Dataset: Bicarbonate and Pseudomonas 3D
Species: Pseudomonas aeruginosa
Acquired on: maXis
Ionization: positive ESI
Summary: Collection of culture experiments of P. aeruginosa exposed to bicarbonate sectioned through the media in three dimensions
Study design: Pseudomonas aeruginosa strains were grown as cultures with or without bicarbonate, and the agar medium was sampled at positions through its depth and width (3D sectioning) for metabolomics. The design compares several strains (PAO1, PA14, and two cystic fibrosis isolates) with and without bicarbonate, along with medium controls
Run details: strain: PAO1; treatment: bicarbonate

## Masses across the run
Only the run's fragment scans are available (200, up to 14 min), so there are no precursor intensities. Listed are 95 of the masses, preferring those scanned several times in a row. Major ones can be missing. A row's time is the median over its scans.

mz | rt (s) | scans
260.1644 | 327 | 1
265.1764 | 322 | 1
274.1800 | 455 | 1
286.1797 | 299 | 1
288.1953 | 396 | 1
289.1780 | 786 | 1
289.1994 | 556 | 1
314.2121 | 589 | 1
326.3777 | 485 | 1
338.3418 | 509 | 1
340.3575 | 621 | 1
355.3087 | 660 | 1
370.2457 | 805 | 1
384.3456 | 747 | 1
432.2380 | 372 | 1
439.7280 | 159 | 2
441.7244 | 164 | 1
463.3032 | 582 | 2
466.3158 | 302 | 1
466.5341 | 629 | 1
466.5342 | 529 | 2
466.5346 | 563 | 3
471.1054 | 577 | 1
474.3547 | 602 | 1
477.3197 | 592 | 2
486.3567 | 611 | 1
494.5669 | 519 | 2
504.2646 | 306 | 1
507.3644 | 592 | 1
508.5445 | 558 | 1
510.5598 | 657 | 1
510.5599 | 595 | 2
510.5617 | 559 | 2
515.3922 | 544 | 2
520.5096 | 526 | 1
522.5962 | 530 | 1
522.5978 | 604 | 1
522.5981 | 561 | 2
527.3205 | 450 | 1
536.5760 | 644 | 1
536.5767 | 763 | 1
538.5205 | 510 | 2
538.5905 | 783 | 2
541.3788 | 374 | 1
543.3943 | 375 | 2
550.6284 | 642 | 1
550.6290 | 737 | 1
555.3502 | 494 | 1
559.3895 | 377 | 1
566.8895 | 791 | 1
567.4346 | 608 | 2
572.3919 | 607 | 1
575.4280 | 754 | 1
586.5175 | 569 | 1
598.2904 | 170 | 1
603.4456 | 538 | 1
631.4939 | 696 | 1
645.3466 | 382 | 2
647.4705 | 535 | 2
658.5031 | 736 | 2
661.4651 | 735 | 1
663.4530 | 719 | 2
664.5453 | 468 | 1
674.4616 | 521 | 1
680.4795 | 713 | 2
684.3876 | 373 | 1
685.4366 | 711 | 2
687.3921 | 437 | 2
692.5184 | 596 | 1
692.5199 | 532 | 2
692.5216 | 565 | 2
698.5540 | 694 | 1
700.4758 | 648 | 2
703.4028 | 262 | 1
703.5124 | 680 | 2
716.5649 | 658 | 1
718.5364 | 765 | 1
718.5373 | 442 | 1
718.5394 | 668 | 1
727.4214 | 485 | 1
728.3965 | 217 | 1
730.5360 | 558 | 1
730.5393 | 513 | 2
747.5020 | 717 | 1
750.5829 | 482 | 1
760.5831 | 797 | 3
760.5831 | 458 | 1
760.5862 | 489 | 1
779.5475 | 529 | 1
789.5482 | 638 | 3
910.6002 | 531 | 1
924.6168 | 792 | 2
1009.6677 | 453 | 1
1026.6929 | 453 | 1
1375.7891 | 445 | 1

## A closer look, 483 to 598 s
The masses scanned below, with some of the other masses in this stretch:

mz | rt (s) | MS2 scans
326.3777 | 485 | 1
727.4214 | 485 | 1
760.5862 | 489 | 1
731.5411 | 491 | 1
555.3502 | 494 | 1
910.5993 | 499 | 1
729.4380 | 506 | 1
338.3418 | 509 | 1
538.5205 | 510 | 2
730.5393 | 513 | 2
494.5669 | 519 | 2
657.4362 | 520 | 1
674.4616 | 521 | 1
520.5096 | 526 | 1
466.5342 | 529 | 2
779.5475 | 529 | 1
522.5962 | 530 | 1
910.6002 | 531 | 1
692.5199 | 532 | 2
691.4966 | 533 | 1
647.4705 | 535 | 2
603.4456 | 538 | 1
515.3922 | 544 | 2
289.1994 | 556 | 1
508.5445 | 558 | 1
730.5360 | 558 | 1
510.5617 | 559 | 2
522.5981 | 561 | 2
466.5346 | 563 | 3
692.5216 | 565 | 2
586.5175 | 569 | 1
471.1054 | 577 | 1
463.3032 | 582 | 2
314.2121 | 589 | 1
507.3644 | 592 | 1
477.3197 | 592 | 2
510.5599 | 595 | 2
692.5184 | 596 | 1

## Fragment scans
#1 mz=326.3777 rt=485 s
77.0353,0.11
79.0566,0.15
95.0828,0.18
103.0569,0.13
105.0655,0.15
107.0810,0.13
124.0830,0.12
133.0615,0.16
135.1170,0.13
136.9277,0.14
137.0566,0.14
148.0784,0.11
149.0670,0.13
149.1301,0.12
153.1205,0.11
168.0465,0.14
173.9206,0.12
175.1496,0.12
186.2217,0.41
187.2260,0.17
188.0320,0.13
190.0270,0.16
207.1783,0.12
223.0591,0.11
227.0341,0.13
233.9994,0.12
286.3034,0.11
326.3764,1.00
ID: Tentative composition C22H48N+. Some main peaks are unassigned, so the spectrum may be mixed.

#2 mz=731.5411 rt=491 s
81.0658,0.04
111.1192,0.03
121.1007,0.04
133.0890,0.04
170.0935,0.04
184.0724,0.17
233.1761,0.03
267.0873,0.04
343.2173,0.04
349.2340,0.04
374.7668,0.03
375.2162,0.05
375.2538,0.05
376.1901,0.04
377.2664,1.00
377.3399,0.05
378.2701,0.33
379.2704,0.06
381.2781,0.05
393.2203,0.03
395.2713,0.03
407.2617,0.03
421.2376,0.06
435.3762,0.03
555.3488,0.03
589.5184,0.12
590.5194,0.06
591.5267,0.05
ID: Tentative composition C42H76NaO8+. This scan alone may not settle the call. (p = 0.89).
Annotated peaks: 375.2538 C23H35O4+; 591.5267 C36H72NaO4+

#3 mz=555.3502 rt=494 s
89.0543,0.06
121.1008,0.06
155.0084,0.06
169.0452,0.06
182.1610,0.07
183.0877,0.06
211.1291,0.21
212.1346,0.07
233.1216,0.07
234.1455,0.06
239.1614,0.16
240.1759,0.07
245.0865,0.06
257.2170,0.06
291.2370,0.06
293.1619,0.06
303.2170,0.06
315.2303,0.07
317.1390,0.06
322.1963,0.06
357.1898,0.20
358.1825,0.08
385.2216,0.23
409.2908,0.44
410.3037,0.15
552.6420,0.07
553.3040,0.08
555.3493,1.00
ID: Tentative composition C28H52NaO9+. (p = 0.58). Class: Fatty Acyls.
Annotated peaks: 121.1008 C9H13+; 211.1291 C10H20NaO3+; 239.1614 C12H24NaO3+; 245.0865 C7H17O9+; 303.2170 C16H31O5+; 315.2303 C19H32NaO2+; 409.2908 C22H42NaO5+; 410.3037 C24H42O5+•; 555.3493 C28H52NaO9+ precursor

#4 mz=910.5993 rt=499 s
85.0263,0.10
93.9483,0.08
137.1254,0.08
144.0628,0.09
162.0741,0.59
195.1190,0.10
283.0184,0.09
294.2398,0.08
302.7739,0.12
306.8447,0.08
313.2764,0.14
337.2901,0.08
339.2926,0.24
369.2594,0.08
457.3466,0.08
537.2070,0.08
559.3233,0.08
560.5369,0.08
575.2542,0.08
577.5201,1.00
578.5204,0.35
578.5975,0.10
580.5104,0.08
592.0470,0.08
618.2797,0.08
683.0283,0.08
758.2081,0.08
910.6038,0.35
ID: Tentative composition C46H89NO14P+. (p = 0.57).
Annotated peaks: 313.2764 C22H35N+•; 337.2901 C25H37+; 339.2926 C24H37N+•; 369.2594 C28H33+; 559.3233 C25H52O11P+; 560.5369 C37H70NO2+; 577.5201 C37H69O4+; 910.6038 C46H89NO14P+ precursor
Structure candidates for C46H88NO14P [M+H]+, most likely first: 0.19 CCCCCCC=CCCCCCCCCCC(=O)OCC(COP(=O)(O)OCC(CO)OC1OC(CO)C(O)C(O)C1N)OC(=O)CCCCCCCCCCCCCCC; 0.81 not listed

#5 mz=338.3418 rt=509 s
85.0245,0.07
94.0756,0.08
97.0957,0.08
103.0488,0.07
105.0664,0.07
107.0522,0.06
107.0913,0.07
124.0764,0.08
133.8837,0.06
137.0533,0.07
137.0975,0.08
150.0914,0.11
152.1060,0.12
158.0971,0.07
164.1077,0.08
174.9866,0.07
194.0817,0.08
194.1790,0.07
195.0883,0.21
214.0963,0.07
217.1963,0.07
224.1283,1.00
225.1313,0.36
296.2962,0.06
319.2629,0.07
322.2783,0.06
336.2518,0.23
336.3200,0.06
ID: By mass alone: 124.0764 C7H10NO+, 103.0488 C3H7N2O2+.

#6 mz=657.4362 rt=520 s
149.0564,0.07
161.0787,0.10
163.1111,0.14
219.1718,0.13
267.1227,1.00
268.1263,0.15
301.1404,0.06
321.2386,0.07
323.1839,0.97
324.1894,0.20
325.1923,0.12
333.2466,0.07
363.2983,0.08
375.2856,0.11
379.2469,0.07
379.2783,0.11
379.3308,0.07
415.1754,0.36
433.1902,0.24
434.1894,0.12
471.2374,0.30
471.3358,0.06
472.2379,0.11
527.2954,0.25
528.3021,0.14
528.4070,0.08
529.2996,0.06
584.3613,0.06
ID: Tentatively CC(C)(C)c1cc(CCC(=O)OCC(CO)(CO)COC(=O)CCc2cc(C(C)(C)C)c(O)c(C(C)(C)C)c2)cc(C(C)(C)C)c1O (C39H60O8, [M+H]+). (p = 0.61).
Annotated peaks: 163.1111 C11H15O+; 267.1227 C14H19O5+; 323.1839 C18H27O5+; 325.1923 C25H25+; 379.2469 C22H35O5+; 415.1754 C23H27O7+; 434.1894 C23H30O8+•; 471.2374 C27H35O7+; 527.2954 C31H43O7+
Structure candidates for C39H60O8 [M+H]+, most likely first: 0.61 CC(C)(C)c1cc(CCC(=O)OCC(CO)(CO)COC(=O)CCc2cc(C(C)(C)C)c(O)c(C(C)(C)C)c2)cc(C(C)(C)C)c1O; 0.07 CC(C)(C)c1cc(CCC(=O)OCC(C)(COC(=O)CCc2cc(C(C)(C)C)c(O)c(C(C)(C)C)c2)C(O)O)cc(C(C)(C)C)c1O; 0.32 not listed

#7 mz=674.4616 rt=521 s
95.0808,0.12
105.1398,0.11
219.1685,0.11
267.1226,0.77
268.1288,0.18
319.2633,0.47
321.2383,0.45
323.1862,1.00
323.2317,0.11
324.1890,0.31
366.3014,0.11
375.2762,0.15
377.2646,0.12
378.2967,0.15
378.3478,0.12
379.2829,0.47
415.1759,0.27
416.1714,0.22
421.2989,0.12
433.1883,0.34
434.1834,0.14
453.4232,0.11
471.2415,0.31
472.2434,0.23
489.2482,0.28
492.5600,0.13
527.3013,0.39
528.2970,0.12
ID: Elutes with scan 6, and together they fit one molecule, C39H60O8, as [M+H]+ there and [M+NH4]+ here. Likely CC(C)(C)c1cc(CCC(=O)OCC(CO)(CO)COC(=O)CCc2cc(C(C)(C)C)c(O)c(C(C)(C)C)c2)cc(C(C)(C)C)c1O (C39H60O8, [M+NH4]+). This scan alone may not settle the call. (p = 0.73).
Annotated peaks: 267.1226 C14H19O5+; 319.2633 C21H35O2+; 323.1862 C18H27O5+; 366.3014 C22H40NO3+; 379.2829 C23H39O4+; 421.2989 C28H39NO2+•; 433.1883 C23H29O8+; 434.1834 C22H28NO8+; 472.2434 C27H36O7+•; 489.2482 C27H37O8+
Structure candidates for C39H60O8 [M+NH4]+, most likely first: 0.73 CC(C)(C)c1cc(CCC(=O)OCC(CO)(CO)COC(=O)CCc2cc(C(C)(C)C)c(O)c(C(C)(C)C)c2)cc(C(C)(C)C)c1O; 0.27 not listed

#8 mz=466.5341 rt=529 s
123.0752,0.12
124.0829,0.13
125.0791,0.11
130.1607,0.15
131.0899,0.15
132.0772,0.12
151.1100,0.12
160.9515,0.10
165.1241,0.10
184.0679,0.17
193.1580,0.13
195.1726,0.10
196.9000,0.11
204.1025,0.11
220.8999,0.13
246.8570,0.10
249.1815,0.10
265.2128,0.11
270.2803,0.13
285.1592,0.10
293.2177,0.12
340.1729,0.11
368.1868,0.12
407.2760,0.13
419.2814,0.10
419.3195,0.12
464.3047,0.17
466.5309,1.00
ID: Tentative composition C32H68N+. This scan alone may not settle the call. Some main peaks are unassigned, so the spectrum may be mixed.

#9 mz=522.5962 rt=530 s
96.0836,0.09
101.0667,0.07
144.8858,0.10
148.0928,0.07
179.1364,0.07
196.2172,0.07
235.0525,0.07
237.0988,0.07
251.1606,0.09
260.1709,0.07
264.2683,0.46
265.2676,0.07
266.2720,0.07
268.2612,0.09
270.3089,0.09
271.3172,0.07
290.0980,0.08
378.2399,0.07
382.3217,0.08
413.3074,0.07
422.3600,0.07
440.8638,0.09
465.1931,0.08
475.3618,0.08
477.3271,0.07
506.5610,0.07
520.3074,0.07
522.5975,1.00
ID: Tentative composition C36H76N+.

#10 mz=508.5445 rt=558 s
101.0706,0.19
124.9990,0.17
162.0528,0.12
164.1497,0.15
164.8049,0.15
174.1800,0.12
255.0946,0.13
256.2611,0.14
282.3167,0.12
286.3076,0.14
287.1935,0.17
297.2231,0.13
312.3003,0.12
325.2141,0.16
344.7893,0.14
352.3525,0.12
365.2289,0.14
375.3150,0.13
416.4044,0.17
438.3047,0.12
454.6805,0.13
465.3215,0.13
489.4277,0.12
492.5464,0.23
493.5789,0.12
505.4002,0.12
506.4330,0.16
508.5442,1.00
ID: Tentative composition C34H70NO+. Some main peaks are unassigned, so the spectrum may be mixed.

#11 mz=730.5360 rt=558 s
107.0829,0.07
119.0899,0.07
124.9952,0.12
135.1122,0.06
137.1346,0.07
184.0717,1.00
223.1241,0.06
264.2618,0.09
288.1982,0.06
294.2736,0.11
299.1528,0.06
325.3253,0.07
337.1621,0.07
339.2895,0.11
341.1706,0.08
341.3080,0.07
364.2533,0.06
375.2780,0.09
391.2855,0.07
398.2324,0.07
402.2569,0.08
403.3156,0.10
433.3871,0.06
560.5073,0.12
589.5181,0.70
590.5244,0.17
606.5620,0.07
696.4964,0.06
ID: Tentative composition C40H77NO8P+. (p = 0.82). Class: Glycerophospholipids.
Annotated peaks: 184.0717 C5H15NO4P+; 339.2895 C21H39O3+; 341.1706 C14H30O7P+; 391.2855 C24H39O4+; 433.3871 C25H53O5+; 589.5181 C38H69O4+; 696.4964 C39H71NO7P+

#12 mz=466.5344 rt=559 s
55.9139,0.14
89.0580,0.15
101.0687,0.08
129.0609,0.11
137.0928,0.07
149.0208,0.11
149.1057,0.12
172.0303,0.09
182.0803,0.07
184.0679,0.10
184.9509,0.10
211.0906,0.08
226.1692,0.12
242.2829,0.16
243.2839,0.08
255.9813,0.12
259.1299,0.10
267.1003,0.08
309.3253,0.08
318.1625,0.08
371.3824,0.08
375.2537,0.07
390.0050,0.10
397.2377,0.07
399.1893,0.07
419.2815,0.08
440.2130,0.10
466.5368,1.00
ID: Tentative composition C32H68N+.

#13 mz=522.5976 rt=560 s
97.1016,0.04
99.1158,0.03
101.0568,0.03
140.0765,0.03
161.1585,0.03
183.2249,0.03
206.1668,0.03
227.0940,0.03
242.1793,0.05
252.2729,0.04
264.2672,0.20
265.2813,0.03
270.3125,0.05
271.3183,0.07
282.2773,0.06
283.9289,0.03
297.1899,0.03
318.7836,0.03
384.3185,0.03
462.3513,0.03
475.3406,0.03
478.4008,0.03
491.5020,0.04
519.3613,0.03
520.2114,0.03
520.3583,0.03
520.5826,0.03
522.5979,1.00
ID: Tentative composition C36H76N+.

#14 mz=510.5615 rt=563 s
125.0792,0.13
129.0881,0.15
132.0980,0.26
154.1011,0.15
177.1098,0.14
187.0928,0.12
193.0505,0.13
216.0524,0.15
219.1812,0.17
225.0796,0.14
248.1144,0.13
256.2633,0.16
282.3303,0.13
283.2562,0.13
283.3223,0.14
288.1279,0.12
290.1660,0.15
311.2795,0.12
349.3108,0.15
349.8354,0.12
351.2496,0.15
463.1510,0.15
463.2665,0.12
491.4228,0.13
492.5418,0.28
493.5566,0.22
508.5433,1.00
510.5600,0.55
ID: Tentative composition C34H72NO+. Some main peaks are unassigned, so the spectrum may be mixed.

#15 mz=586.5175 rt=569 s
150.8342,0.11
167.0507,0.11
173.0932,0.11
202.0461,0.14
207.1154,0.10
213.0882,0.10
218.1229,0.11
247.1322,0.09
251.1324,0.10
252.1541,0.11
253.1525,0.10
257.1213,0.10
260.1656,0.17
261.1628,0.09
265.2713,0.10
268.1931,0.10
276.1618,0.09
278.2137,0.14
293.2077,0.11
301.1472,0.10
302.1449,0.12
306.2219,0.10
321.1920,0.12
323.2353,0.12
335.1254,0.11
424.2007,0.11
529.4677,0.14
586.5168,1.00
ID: The ion is C36H69NNaO3+. Another ion of the same compound would help confirm this.

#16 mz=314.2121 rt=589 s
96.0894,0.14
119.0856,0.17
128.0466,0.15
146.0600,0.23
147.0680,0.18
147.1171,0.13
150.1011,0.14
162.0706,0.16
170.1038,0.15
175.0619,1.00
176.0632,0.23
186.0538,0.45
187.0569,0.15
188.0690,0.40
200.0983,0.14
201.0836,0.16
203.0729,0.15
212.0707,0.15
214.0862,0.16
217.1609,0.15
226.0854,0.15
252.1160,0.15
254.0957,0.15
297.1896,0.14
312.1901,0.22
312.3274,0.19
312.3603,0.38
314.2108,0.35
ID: The ion is C20H28NO2+. Some main peaks are unassigned, so the spectrum may be mixed.

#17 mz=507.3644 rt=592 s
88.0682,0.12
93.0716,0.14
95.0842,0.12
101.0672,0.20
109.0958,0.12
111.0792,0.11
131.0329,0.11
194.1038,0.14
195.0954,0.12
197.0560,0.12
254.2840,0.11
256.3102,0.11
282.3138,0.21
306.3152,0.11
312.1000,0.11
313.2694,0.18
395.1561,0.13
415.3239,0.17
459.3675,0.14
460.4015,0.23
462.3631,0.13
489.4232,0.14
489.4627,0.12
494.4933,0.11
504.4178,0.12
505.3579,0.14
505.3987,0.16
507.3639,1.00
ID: Tentative composition C28H52NaO6+. The call may need more than this one scan. Some main peaks are unassigned, so the spectrum may be mixed.

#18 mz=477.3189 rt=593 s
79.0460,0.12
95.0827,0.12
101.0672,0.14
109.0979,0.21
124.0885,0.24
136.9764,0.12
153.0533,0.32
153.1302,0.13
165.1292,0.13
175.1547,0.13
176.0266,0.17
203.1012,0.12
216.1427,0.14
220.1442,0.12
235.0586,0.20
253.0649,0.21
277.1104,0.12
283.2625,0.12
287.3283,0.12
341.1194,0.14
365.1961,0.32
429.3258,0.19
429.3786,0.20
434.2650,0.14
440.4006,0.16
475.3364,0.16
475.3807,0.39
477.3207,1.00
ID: Tentative composition C26H46NaO6+. This scan alone may not settle the call.

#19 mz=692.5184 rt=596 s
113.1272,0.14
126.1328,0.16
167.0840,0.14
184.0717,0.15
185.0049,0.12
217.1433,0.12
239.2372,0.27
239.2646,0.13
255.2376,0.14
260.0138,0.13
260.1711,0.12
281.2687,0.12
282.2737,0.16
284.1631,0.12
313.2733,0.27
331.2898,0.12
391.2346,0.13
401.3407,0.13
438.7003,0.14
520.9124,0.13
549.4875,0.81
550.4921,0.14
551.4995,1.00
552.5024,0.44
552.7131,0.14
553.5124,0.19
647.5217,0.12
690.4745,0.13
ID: Tentative composition C37H75NO8P+. (p = 0.85). Class: Glycerophospholipids.
Annotated peaks: 184.0717 C5H15NO4P+; 217.1433 C11H21O4+; 239.2372 C16H31O+; 313.2733 C19H37O3+; 549.4875 C35H65O4+; 551.4995 C35H67O4+

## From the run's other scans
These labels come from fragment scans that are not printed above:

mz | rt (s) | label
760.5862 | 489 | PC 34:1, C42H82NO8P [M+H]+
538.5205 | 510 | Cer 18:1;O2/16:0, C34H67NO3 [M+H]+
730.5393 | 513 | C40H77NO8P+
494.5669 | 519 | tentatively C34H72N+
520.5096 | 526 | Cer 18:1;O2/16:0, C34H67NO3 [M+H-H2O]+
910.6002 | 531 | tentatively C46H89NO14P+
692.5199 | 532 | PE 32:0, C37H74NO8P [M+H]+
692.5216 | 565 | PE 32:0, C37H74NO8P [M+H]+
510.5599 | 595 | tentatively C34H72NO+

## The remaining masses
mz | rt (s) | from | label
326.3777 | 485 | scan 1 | tentatively C22H48N+ (the spectrum may be mixed)
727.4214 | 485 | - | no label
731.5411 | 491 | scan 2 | tentatively C42H76NaO8+
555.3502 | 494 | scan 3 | tentatively C28H52NaO9+
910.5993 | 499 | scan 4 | tentatively C46H89NO14P+
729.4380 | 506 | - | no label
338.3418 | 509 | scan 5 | no label
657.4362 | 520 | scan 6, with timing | probably [M+H]+ of the molecule that gives 674.4616 (C39H60O8), usually a lab contaminant
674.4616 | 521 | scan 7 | likely CC(C)(C)c1cc(CCC(=O)OCC(CO)(CO)COC(=O)CCc2cc(C(C)(C)C)c(O)c(C(C)(C)C)c2)cc(C(C)(C)C)c1O, C39H60O8 [M+NH4]+, usually a lab contaminant
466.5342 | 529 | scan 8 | tentatively C32H68N+ (the spectrum may be mixed)
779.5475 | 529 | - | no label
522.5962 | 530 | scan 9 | tentatively C36H76N+
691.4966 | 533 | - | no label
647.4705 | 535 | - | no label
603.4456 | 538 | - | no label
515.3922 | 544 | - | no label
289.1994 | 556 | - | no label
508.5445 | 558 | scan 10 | tentatively C34H70NO+ (the spectrum may be mixed)
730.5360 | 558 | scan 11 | tentatively C40H77NO8P+
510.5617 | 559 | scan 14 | tentatively C34H72NO+ (the spectrum may be mixed)
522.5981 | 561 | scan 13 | tentatively C36H76N+
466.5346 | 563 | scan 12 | tentatively C32H68N+
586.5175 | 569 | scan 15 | probably C36H69NNaO3+
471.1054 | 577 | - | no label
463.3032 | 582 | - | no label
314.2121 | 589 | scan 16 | probably C20H28NO2+ (the spectrum may be mixed)
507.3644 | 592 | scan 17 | tentatively C28H52NaO6+ (the spectrum may be mixed)
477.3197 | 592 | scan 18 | tentatively C26H46NaO6+
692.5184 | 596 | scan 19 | tentatively C37H75NO8P+

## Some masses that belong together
- At 521 s, 2 masses probably come from one molecule, likely CC(C)(C)c1cc(CCC(=O)OCC(CO)(CO)COC(=O)CCc2cc(C(C)(C)C)c(O)c(C(C)(C)C)c2)cc(C(C)(C)C)c1O (C39H60O8), usually a lab contaminant: 674.4616 [M+NH4]+ and 657.4362 [M+H]+.